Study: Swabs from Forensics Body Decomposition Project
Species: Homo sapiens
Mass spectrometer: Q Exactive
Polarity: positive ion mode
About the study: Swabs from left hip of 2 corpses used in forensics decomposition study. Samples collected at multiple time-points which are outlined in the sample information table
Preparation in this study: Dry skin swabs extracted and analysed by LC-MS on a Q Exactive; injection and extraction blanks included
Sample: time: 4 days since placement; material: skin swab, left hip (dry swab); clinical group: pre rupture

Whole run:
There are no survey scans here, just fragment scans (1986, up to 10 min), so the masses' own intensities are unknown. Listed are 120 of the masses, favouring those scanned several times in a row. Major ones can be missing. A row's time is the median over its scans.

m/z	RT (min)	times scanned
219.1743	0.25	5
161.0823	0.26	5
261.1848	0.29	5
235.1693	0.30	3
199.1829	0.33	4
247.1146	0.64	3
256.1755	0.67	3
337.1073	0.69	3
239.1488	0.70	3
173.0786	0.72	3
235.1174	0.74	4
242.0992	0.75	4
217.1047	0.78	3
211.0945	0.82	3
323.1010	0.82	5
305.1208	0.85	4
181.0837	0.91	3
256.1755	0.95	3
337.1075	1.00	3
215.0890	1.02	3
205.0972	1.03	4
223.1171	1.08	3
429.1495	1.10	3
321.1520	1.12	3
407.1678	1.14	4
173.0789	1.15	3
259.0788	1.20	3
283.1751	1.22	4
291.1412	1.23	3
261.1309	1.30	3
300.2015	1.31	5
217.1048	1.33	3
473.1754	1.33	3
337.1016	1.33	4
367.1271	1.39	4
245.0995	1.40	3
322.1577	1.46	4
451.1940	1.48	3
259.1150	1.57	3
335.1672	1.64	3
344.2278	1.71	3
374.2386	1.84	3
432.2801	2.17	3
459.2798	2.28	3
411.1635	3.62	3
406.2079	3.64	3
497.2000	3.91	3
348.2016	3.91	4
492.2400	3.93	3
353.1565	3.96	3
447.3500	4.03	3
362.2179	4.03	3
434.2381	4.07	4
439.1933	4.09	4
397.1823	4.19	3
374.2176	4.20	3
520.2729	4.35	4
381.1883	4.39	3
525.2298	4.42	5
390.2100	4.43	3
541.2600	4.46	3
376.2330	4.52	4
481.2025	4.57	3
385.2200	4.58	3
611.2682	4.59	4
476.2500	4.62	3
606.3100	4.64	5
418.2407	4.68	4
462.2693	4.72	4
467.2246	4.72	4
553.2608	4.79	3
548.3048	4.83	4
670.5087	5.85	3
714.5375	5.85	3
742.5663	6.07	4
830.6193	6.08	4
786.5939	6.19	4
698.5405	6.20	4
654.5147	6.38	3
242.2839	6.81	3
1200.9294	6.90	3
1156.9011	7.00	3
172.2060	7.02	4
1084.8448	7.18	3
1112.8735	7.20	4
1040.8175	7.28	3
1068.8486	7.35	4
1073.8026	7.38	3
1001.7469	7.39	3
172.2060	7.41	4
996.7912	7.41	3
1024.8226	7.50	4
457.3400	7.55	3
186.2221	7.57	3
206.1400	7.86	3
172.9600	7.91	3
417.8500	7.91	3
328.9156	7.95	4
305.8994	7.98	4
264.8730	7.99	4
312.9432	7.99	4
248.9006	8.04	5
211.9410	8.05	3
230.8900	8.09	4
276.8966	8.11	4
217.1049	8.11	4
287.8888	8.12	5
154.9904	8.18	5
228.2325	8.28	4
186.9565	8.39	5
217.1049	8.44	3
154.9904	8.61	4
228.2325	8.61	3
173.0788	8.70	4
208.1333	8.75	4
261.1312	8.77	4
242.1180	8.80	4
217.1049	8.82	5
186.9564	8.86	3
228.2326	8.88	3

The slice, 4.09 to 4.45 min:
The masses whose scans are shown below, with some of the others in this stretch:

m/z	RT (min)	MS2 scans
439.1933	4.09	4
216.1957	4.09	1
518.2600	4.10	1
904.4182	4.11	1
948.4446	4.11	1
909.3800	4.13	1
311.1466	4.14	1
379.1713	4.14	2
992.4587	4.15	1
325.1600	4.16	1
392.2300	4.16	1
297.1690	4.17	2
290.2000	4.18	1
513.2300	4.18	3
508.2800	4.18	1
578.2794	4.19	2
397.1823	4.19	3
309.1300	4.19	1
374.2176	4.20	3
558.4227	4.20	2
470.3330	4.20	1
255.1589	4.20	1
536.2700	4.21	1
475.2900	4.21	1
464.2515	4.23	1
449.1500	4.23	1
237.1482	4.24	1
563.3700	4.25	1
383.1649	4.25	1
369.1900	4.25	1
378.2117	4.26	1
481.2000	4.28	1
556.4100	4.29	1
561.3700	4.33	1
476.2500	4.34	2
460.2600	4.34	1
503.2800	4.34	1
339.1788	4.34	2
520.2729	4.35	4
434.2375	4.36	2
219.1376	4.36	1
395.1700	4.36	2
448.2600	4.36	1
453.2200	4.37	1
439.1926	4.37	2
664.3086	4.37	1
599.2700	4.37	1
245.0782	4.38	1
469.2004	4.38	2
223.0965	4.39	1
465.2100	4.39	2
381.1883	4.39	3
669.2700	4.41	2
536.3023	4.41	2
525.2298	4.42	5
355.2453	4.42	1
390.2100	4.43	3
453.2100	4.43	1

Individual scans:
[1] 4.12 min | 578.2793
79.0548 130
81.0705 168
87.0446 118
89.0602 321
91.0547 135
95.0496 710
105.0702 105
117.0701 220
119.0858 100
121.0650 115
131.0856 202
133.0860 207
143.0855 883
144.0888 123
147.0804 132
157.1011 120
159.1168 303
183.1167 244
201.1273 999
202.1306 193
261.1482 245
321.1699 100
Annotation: Likely formula C26H40O13 ([M+NH4]+, ion C26H44NO13+).
Peak formulas, by exact mass: 321.1699: C18H25O5+; 261.1482: C16H21O3+; 201.1273: C14H17O+; 183.1167: C14H15+; 159.1168: C12H15+; 157.1011: C12H13+; 147.0804: C10H11O+; 143.0855: C11H11+; 131.0856: C10H11+; 121.0650: C8H9O+; 119.0858: C9H11+; 117.0701: C9H9+; 105.0702: C8H9+; 95.0496: C6H7O+; 91.0547: C7H7+; 89.0602: C4H9O2+; 87.0446: C4H7O2+; 81.0705: C6H9+; 79.0548: C6H7+

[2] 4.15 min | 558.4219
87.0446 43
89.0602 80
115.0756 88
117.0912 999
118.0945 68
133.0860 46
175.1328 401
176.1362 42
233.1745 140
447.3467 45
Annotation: [M+NH4]+ of C27H56O10; best candidate, uncertain: PPG (9), CC(O)COC(C)COC(C)COC(C)COC(C)COC(C)COC(C)COC(C)COC(C)CO. Class: Organooxygen compounds.
Chance of each structure for C27H56O10 [M+NH4]+: PPG (9), CC(O)COC(C)COC(C)COC(C)COC(C)COC(C)COC(C)COC(C)COC(C)CO: 66%; something else: 34%
Peak formulas, by exact mass: 233.1745: C12H25O4+; 175.1328: C9H19O3+; 117.0912: C6H13O2+; 115.0756: C6H11O2+; 89.0602: C4H9O2+; 87.0446: C4H7O2+

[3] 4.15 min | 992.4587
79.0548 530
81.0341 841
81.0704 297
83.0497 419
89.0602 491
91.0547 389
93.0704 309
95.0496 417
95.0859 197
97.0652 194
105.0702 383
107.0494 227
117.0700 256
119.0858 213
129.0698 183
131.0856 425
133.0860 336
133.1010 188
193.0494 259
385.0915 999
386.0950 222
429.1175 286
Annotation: Best ion formula, uncertain: C53H66N7O10S+.
Peak formulas, by exact mass: 193.0494: C10H9O4+; 131.0856: C10H11+; 129.0698: C10H9+; 119.0858: C9H11+; 117.0700: C9H9+; 107.0494: C7H7O+; 105.0702: C8H9+; 97.0652: C6H9O+; 95.0859: C7H11+; 95.0496: C6H7O+; 93.0704: C7H9+; 91.0547: C7H7+; 83.0497: C5H7O+; 81.0704: C6H9+; 81.0341: C5H5O+; 79.0548: C6H7+

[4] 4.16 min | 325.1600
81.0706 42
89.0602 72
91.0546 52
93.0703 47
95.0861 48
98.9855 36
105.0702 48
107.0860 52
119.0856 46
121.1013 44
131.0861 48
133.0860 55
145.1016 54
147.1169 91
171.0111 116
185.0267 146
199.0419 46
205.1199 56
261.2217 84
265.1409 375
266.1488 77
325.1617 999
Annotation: Fragments with one fitting formula: 147.1169 C11H15+, 145.1016 C11H13+, 131.0861 C10H11+, 121.1013 C9H13+, 119.0856 C9H11+, 107.0860 C8H11+, 105.0702 C8H9+, 95.0861 C7H11+, 93.0703 C7H9+, 91.0546 C7H7+, 89.0602 C4H9O2+, 81.0706 C6H9+. No confident formula. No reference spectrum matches.

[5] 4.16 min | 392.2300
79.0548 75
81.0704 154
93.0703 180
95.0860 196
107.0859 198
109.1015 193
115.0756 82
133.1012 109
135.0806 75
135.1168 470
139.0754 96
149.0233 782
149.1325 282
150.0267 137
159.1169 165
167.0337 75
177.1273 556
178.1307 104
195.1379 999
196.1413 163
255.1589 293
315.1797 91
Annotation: Likely formula C18H30O8 ([M+NH4]+, ion C18H34NO8+).
Peak formulas, by exact mass: 315.1797: C16H27O6+ (loss of C2H7NO2); 255.1589: C14H23O4+ (loss of C4H11NO4); 195.1379: C12H19O2+ (loss of C6H15NO6); 177.1273: C12H17O+; 167.0337: C8H7O4+; 159.1169: C12H15+; 149.1325: C11H17+; 149.0233: C8H5O3+; 139.0754: C8H11O2+; 135.1168: C10H15+; 135.0806: C9H11O+; 115.0756: C6H11O2+; 109.1015: C8H13+; 107.0859: C8H11+; 95.0860: C7H11+; 93.0703: C7H9+; 81.0704: C6H9+; 79.0548: C6H7+

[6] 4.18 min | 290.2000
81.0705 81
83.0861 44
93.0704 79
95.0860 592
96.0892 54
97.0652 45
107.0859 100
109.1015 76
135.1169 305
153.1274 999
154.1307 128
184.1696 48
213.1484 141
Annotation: Fragments with one fitting formula: 109.1015 C8H13+, 95.0860 C7H11+, 81.0705 C6H9+. No confident formula. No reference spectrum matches.

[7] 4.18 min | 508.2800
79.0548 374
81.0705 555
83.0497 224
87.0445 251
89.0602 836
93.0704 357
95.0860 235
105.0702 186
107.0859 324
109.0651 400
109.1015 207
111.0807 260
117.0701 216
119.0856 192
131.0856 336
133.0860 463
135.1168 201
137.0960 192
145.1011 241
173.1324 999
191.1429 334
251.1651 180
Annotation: Fragments with one fitting formula: 173.1324 C13H17+, 145.1011 C11H13+, 135.1168 C10H15+, 131.0856 C10H11+, 119.0856 C9H11+, 117.0701 C9H9+, 111.0807 C7H11O+, 109.1015 C8H13+, 109.0651 C7H9O+, 107.0859 C8H11+, 105.0702 C8H9+, 95.0860 C7H11+, 93.0704 C7H9+, 89.0602 C4H9O2+, 87.0445 C4H7O2+, 83.0497 C5H7O+, 81.0705 C6H9+, 79.0548 C6H7+. No confident formula. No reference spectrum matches.

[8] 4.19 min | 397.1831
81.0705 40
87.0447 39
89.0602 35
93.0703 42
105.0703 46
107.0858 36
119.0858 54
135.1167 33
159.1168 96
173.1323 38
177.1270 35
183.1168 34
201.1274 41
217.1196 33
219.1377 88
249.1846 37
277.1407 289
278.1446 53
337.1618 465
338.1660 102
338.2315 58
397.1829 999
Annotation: The ion is C18H30NaO8+. This ion alone may not settle the call.
Peak formulas, by exact mass: 397.1829: precursor; 337.1618: C16H26NaO6+ (loss of C2H4O2); 277.1407: C14H22NaO4+ (loss of C4H8O4); 249.1846: C16H25O2+ (loss of C2H5NaO6); 219.1377: C14H19O2+; 217.1196: C12H18NaO2+ (loss of C6H12O6); 201.1274: C14H17O+; 183.1168: C14H15+; 177.1270: C12H17O+; 173.1323: C13H17+; 159.1168: C12H15+; 135.1167: C10H15+; 119.0858: C9H11+; 107.0858: C8H11+; 105.0703: C8H9+; 93.0703: C7H9+; 89.0602: C4H9O2+; 87.0447: C4H7O2+; 81.0705: C6H9+

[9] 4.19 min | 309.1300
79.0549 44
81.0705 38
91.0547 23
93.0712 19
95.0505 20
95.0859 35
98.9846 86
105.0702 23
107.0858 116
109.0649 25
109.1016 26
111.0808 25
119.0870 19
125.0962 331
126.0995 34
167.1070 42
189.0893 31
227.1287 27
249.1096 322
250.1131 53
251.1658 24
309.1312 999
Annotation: Best ion formula, uncertain: C14H22NaO6+. This ion alone may not settle the call.
Peak formulas, by exact mass: 309.1312: precursor; 249.1096: C12H18NaO4+ (loss of C2H4O2); 227.1287: C12H19O4+ (loss of C2H3NaO2); 189.0893: C10H14NaO2+ (loss of C4H8O4); 167.1070: C10H15O2+ (loss of C4H7NaO4); 125.0962: C8H13O+ (loss of C6H9NaO5); 111.0808: C7H11O+ (loss of C7H11NaO5); 109.1016: C8H13+; 109.0649: C7H9O+; 107.0858: C8H11+; 105.0702: C8H9+; 95.0859: C7H11+; 91.0547: C7H7+; 81.0705: C6H9+; 79.0549: C6H7+

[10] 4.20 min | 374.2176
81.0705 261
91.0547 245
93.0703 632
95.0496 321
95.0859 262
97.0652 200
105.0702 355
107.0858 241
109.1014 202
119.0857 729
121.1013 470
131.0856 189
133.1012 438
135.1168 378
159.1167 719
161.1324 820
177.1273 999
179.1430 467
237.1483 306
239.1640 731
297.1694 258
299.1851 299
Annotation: Likely formula C18H28O7 ([M+NH4]+, ion C18H32NO7+).
Peak formulas, by exact mass: 299.1851: C16H27O5+ (loss of C2H5NO2); 297.1694: C16H25O5+ (loss of C2H7NO2); 239.1640: C14H23O3+ (loss of C4H9NO4); 237.1483: C14H21O3+ (loss of C4H11NO4); 179.1430: C12H19O+ (loss of C6H13NO6); 177.1273: C12H17O+ (loss of C6H15NO6); 161.1324: C12H17+; 159.1167: C12H15+; 135.1168: C10H15+; 131.0856: C10H11+; 121.1013: C9H13+; 119.0857: C9H11+; 109.1014: C8H13+; 107.0858: C8H11+; 105.0702: C8H9+; 97.0652: C6H9O+; 95.0859: C7H11+; 95.0496: C6H7O+; 93.0703: C7H9+; 91.0547: C7H7+; 81.0705: C6H9+

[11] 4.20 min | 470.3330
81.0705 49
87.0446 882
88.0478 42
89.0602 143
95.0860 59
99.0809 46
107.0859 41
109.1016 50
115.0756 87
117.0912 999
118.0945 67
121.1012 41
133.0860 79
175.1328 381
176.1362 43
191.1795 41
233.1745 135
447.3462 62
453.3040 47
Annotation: Likely formula C22H44O9 ([M+NH4]+, ion C22H48NO9+). Class: Organooxygen compounds.
Peak formulas, by exact mass: 233.1745: C12H25O4+; 191.1795: C14H23+; 175.1328: C9H19O3+; 121.1012: C9H13+; 117.0912: C6H13O2+; 115.0756: C6H11O2+; 109.1016: C8H13+; 107.0859: C8H11+; 99.0809: C6H11O+; 95.0860: C7H11+; 89.0602: C4H9O2+; 87.0446: C4H7O2+; 81.0705: C6H9+

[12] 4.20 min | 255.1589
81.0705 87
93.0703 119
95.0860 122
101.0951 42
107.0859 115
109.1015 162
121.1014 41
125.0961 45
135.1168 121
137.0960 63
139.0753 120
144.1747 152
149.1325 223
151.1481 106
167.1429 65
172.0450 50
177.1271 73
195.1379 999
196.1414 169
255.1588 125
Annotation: Likely formula C14H22O4 ([M+H]+, ion C14H23O4+).
Peak formulas, by exact mass: 255.1588: precursor; 195.1379: C12H19O2+ (loss of C2H4O2); 177.1271: C12H17O+ (loss of C2H6O3); 167.1429: C11H19O+ (loss of C3H4O3); 151.1481: C11H19+ (loss of C3H4O4); 149.1325: C11H17+ (loss of C3H6O4); 139.0753: C8H11O2+ (loss of C6H12O2); 137.0960: C9H13O+ (loss of C5H10O3); 135.1168: C10H15+ (loss of C4H8O4); 125.0961: C8H13O+ (loss of C6H10O3); 121.1014: C9H13+ (loss of C5H10O4); 109.1015: C8H13+ (loss of C6H10O4); 107.0859: C8H11+ (loss of C6H12O4); 95.0860: C7H11+ (loss of C7H12O4); 93.0703: C7H9+ (loss of C7H14O4); 81.0705: C6H9+ (loss of C8H14O4)

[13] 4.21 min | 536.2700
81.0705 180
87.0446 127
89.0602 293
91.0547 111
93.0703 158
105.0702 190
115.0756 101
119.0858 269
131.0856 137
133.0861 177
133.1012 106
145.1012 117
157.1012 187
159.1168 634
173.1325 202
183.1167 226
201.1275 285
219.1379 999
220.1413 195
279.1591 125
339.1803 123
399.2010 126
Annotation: Likely formula C24H38O12 ([M+NH4]+, ion C24H42NO12+).
Peak formulas, by exact mass: 399.2010: C20H31O8+ (loss of C4H11NO4); 339.1803: C18H27O6+ (loss of C6H15NO6); 279.1591: C16H23O4+; 219.1379: C14H19O2+; 201.1275: C14H17O+; 183.1167: C14H15+; 173.1325: C13H17+; 159.1168: C12H15+; 157.1012: C12H13+; 145.1012: C11H13+; 131.0856: C10H11+; 119.0858: C9H11+; 115.0756: C6H11O2+; 105.0702: C8H9+; 93.0703: C7H9+; 91.0547: C7H7+; 89.0602: C4H9O2+; 87.0446: C4H7O2+; 81.0705: C6H9+

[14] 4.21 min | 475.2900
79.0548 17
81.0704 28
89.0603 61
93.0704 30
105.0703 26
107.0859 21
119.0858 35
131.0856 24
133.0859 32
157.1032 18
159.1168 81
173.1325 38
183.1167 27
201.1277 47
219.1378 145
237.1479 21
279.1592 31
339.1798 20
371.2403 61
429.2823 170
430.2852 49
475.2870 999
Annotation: Elutes with scan 11, and together they fit one molecule, C22H44O9, as [M+NH4]+ there and [M+Na]+ here. The ion is then C22H44NaO9+.
Peak formulas, by exact mass: 475.2870: precursor; 429.2823: C21H42NaO7+ (loss of CH2O2); 371.2403: C18H36NaO6+ (loss of C4H8O3); 237.1479: C14H21O3+; 219.1378: C14H19O2+; 201.1277: C14H17O+; 183.1167: C14H15+; 173.1325: C13H17+; 159.1168: C12H15+; 131.0856: C10H11+; 119.0858: C9H11+; 107.0859: C8H11+; 105.0703: C8H9+; 93.0704: C7H9+; 89.0603: C4H9O2+; 81.0704: C6H9+; 79.0548: C6H7+

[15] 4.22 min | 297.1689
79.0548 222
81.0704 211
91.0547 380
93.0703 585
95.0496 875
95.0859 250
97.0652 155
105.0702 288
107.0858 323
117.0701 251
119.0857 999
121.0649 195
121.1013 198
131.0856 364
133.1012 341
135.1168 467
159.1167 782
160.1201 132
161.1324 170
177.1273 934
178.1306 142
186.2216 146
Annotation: Precursor ion composition C16H25O5+; no structure assigned.
Peak formulas, by exact mass: 177.1273: C12H17O+ (loss of C4H8O4); 161.1324: C12H17+ (loss of C4H8O5); 159.1167: C12H15+ (loss of C4H10O5); 135.1168: C10H15+ (loss of C6H10O5); 131.0856: C10H11+ (loss of C6H14O5); 121.1013: C9H13+ (loss of C7H12O5); 121.0649: C8H9O+ (loss of C8H16O4); 119.0857: C9H11+ (loss of C7H14O5); 117.0701: C9H9+ (loss of C7H16O5); 107.0858: C8H11+ (loss of C8H14O5); 105.0702: C8H9+ (loss of C8H16O5); 97.0652: C6H9O+; 95.0859: C7H11+; 95.0496: C6H7O+; 93.0703: C7H9+; 91.0547: C7H7+; 81.0704: C6H9+; 79.0548: C6H7+

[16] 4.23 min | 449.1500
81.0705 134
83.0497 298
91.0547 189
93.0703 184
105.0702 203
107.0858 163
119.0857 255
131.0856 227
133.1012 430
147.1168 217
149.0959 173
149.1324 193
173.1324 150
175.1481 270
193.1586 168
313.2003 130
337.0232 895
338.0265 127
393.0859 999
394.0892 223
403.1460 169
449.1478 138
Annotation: Best ion formula, uncertain: C19H31O8P2+. A better scan would help confirm this.
Chance of each structure for C19H30O8P2 [M+H]+: CC(C)(C)c1ccc(OP2(=O)OCC3(COP(=O)(O)OC3)CO2)c(C(C)(C)C)c1: 28%; something else: 72%
Peak formulas, by exact mass: 449.1478: precursor; 403.1460: C18H29O6P2+ (loss of CH2O2); 393.0859: C15H23O8P2+ (loss of C4H8); 337.0232: C11H15O8P2+ (loss of C8H16); 313.2003: C17H29O5+ (loss of C2H2O3P2); 193.1586: C13H21O+; 175.1481: C13H19+; 173.1324: C13H17+; 149.1324: C11H17+; 149.0959: C10H13O+; 147.1168: C11H15+; 131.0856: C10H11+; 119.0857: C9H11+; 107.0858: C8H11+; 105.0702: C8H9+; 93.0703: C7H9+; 91.0547: C7H7+; 83.0497: C5H7O+; 81.0705: C6H9+

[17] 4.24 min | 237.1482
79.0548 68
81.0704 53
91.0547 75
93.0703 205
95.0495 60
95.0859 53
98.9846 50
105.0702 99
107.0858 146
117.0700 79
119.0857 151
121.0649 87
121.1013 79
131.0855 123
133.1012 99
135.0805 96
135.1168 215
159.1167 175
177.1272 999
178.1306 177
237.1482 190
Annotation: Comes out with scan 12, and together they fit one molecule, C14H22O4, as [M+H]+ there and [M+H-H2O]+ here. So this ion is probably C14H21O3+.
Peak formulas, by exact mass: 237.1482: precursor; 177.1272: C12H17O+ (loss of C2H4O2); 159.1167: C12H15+ (loss of C2H6O3); 135.1168: C10H15+ (loss of C4H6O3); 135.0805: C9H11O+ (loss of C5H10O2); 131.0855: C10H11+ (loss of C4H10O3); 121.1013: C9H13+ (loss of C5H8O3); 121.0649: C8H9O+ (loss of C6H12O2); 119.0857: C9H11+ (loss of C5H10O3); 117.0700: C9H9+ (loss of C5H12O3); 107.0858: C8H11+ (loss of C6H10O3); 105.0702: C8H9+ (loss of C6H12O3); 95.0859: C7H11+ (loss of C7H10O3); 95.0495: C6H7O+ (loss of C8H14O2); 93.0703: C7H9+ (loss of C7H12O3); 91.0547: C7H7+ (loss of C7H14O3); 81.0704: C6H9+ (loss of C8H12O3); 79.0548: C6H7+ (loss of C8H14O3)

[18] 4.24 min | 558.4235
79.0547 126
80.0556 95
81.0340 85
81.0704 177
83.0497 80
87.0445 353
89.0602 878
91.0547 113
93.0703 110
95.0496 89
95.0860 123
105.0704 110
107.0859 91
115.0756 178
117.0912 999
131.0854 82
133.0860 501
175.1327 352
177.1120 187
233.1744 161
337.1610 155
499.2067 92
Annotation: Likely formula C27H56O10 ([M+NH4]+, ion C27H60NO10+). Class: Organooxygen compounds.
Peak formulas, by exact mass: 233.1744: C12H25O4+; 175.1327: C9H19O3+; 131.0854: C10H11+; 117.0912: C6H13O2+; 115.0756: C6H11O2+; 107.0859: C8H11+; 105.0704: C8H9+; 95.0860: C7H11+; 95.0496: C6H7O+; 93.0703: C7H9+; 91.0547: C7H7+; 89.0602: C4H9O2+; 87.0445: C4H7O2+; 83.0497: C5H7O+; 81.0704: C6H9+; 81.0340: C5H5O+; 79.0547: C6H7+

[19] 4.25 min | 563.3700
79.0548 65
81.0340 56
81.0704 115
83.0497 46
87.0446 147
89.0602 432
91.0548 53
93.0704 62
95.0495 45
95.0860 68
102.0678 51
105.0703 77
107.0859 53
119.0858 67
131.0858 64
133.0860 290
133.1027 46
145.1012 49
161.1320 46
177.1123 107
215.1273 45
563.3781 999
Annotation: Fragments with one fitting formula: 145.1012 C11H13+, 131.0858 C10H11+, 119.0858 C9H11+, 107.0859 C8H11+, 105.0703 C8H9+, 95.0860 C7H11+, 95.0495 C6H7O+, 93.0704 C7H9+, 91.0548 C7H7+, 89.0602 C4H9O2+, 87.0446 C4H7O2+, 83.0497 C5H7O+, 81.0704 C6H9+, 81.0340 C5H5O+, 79.0548 C6H7+. Formula candidates: C31H51N2O7+, score 0.45. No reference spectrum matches.

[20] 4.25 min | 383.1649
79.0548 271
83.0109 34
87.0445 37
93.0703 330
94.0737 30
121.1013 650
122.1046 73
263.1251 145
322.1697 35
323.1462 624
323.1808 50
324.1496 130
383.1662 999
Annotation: Fragments with one fitting formula: 121.1013 C9H13+, 93.0703 C7H9+, 87.0445 C4H7O2+, 79.0548 C6H7+. No confident formula. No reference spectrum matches.

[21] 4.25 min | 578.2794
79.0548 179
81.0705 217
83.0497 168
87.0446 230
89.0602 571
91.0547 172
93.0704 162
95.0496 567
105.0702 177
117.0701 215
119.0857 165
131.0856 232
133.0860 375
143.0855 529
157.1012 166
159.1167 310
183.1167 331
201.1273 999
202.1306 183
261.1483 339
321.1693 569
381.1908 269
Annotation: Likely formula C26H40O13 ([M+NH4]+, ion C26H44NO13+).
Peak formulas, by exact mass: 381.1908: C20H29O7+ (loss of C6H15NO6); 321.1693: C18H25O5+; 261.1483: C16H21O3+; 201.1273: C14H17O+; 183.1167: C14H15+; 159.1167: C12H15+; 157.1012: C12H13+; 143.0855: C11H11+; 131.0856: C10H11+; 119.0857: C9H11+; 117.0701: C9H9+; 105.0702: C8H9+; 95.0496: C6H7O+; 93.0704: C7H9+; 91.0547: C7H7+; 89.0602: C4H9O2+; 87.0446: C4H7O2+; 83.0497: C5H7O+; 81.0705: C6H9+; 79.0548: C6H7+

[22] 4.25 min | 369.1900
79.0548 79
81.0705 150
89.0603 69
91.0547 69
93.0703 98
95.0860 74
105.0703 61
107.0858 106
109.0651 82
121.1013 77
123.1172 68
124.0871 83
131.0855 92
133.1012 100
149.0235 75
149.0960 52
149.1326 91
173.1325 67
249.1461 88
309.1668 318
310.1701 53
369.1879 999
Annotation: Fragments with one fitting formula: 173.1325 C13H17+, 149.1326 C11H17+, 131.0855 C10H11+, 124.0871 C6H10N3+, 123.1172 C9H15+, 121.1013 C9H13+, 109.0651 C7H9O+, 107.0858 C8H11+, 105.0703 C8H9+, 95.0860 C7H11+, 93.0703 C7H9+, 91.0547 C7H7+, 89.0603 C4H9O2+, 81.0705 C6H9+, 79.0548 C6H7+. No confident formula. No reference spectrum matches.

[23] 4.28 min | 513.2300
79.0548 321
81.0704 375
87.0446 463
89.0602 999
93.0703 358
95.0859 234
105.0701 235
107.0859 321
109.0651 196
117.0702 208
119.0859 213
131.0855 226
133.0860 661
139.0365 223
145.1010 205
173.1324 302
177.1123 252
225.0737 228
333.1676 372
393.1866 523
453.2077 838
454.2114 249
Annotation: Likely formula C23H38O11 ([M+Na]+, ion C23H38NaO11+).
Peak formulas, by exact mass: 333.1676: C17H26NaO5+ (loss of C6H12O6); 225.0737: C9H14NaO5+; 173.1324: C13H17+; 145.1010: C11H13+; 139.0365: C5H8NaO3+; 131.0855: C10H11+; 119.0859: C9H11+; 117.0702: C9H9+; 109.0651: C7H9O+; 107.0859: C8H11+; 105.0701: C8H9+; 95.0859: C7H11+; 93.0703: C7H9+; 89.0602: C4H9O2+; 87.0446: C4H7O2+; 81.0704: C6H9+; 79.0548: C6H7+

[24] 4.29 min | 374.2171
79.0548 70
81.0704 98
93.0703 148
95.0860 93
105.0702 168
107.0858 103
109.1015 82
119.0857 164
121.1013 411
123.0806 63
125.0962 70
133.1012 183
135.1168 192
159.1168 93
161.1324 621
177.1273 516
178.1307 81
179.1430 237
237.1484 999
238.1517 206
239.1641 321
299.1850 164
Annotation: Likely formula C18H28O7 ([M+NH4]+, ion C18H32NO7+).
Peak formulas, by exact mass: 299.1850: C16H27O5+ (loss of C2H5NO2); 239.1641: C14H23O3+ (loss of C4H9NO4); 237.1484: C14H21O3+ (loss of C4H11NO4); 179.1430: C12H19O+ (loss of C6H13NO6); 177.1273: C12H17O+ (loss of C6H15NO6); 161.1324: C12H17+; 159.1168: C12H15+; 135.1168: C10H15+; 125.0962: C8H13O+; 123.0806: C8H11O+; 121.1013: C9H13+; 119.0857: C9H11+; 109.1015: C8H13+; 107.0858: C8H11+; 105.0702: C8H9+; 95.0860: C7H11+; 93.0703: C7H9+; 81.0704: C6H9+; 79.0548: C6H7+

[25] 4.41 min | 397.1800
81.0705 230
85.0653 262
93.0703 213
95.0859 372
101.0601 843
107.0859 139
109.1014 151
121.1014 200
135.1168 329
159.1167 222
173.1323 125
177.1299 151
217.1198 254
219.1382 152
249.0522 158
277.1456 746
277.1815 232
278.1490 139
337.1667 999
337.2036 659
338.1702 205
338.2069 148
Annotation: Fragments with one fitting formula: 173.1323 C13H17+, 159.1167 C12H15+, 135.1168 C10H15+, 121.1014 C9H13+, 109.1014 C8H13+, 107.0859 C8H11+, 101.0601 C5H9O2+, 95.0859 C7H11+, 93.0703 C7H9+, 85.0653 C5H9O+, 81.0705 C6H9+. No confident formula. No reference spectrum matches.

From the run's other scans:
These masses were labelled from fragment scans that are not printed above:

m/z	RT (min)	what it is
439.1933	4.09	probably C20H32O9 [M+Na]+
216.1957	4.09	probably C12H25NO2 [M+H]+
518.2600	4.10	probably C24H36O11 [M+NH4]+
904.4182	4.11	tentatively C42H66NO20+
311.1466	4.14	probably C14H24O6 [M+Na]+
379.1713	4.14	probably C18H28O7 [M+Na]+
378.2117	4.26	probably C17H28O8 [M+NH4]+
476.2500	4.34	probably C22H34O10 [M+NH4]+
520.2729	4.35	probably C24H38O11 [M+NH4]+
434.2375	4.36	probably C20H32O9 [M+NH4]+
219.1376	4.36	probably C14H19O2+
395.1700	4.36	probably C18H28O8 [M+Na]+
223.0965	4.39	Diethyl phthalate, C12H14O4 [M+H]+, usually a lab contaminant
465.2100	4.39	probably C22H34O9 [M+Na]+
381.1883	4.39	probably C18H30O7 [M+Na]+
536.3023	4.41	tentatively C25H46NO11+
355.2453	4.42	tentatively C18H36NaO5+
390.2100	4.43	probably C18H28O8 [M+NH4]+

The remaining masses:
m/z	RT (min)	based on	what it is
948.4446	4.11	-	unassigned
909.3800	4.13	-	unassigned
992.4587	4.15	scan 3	tentatively C53H66N7O10S+
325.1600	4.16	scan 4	unassigned
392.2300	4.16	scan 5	probably C18H30O8 [M+NH4]+
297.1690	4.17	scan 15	C16H25O5+
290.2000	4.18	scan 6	unassigned
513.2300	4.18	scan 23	probably C23H38O11 [M+Na]+
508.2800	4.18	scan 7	unassigned
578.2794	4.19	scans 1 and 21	probably C26H40O13 [M+NH4]+
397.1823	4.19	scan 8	probably C18H30NaO8+
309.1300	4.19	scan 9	tentatively C14H22NaO6+
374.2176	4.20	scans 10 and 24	probably C18H28O7 [M+NH4]+
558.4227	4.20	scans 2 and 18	tentatively PPG (9), C27H56O10 [M+NH4]+, usually a lab contaminant
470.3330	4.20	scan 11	probably C22H44O9 [M+NH4]+
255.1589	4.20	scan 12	probably C14H22O4 [M+H]+
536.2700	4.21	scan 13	probably C24H38O12 [M+NH4]+
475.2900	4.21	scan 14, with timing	probably [M+Na]+ of the molecule that gives 470.3330 (C22H44O9)
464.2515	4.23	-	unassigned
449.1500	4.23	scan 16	tentatively C19H31O8P2+
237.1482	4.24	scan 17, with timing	probably [M+H-H2O]+ of the molecule that gives 255.1589 (C14H22O4)
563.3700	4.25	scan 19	unassigned
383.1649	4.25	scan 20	unassigned
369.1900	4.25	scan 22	unassigned
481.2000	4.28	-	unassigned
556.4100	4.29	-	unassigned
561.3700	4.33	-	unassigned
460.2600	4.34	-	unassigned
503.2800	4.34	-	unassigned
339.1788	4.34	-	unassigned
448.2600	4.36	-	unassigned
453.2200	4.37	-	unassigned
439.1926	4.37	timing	probably [M+Na]+ of the molecule that gives 434.2375 (C20H32O9)
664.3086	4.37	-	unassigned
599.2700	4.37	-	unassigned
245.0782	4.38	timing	probably [M+Na]+ of the molecule that gives 223.0965 (Diethyl phthalate), usually a lab contaminant
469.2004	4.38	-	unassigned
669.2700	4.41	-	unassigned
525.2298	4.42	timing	probably [M+Na]+ of the molecule that gives 520.2729 (C24H38O11)
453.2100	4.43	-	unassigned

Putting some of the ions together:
- At 4.20 min, 2 masses probably come from one molecule, C22H44O9: 470.3330 [M+NH4]+ and 475.2900 [M+Na]+.
- At 4.20 min, 2 masses probably come from one molecule, C14H22O4: 255.1589 [M+H]+ and 237.1482 [M+H-H2O]+.
- At 4.35 min, 2 masses probably come from one molecule, C24H38O11: 520.2729 [M+NH4]+ and 525.2298 [M+Na]+.
- At 4.36 min, 2 masses probably come from one molecule, C20H32O9: 434.2375 [M+NH4]+ and 439.1926 [M+Na]+.
- At 4.39 min, 2 masses probably come from one molecule, Diethyl phthalate (C12H14O4), usually a lab contaminant: 223.0965 [M+H]+ and 245.0782 [M+Na]+.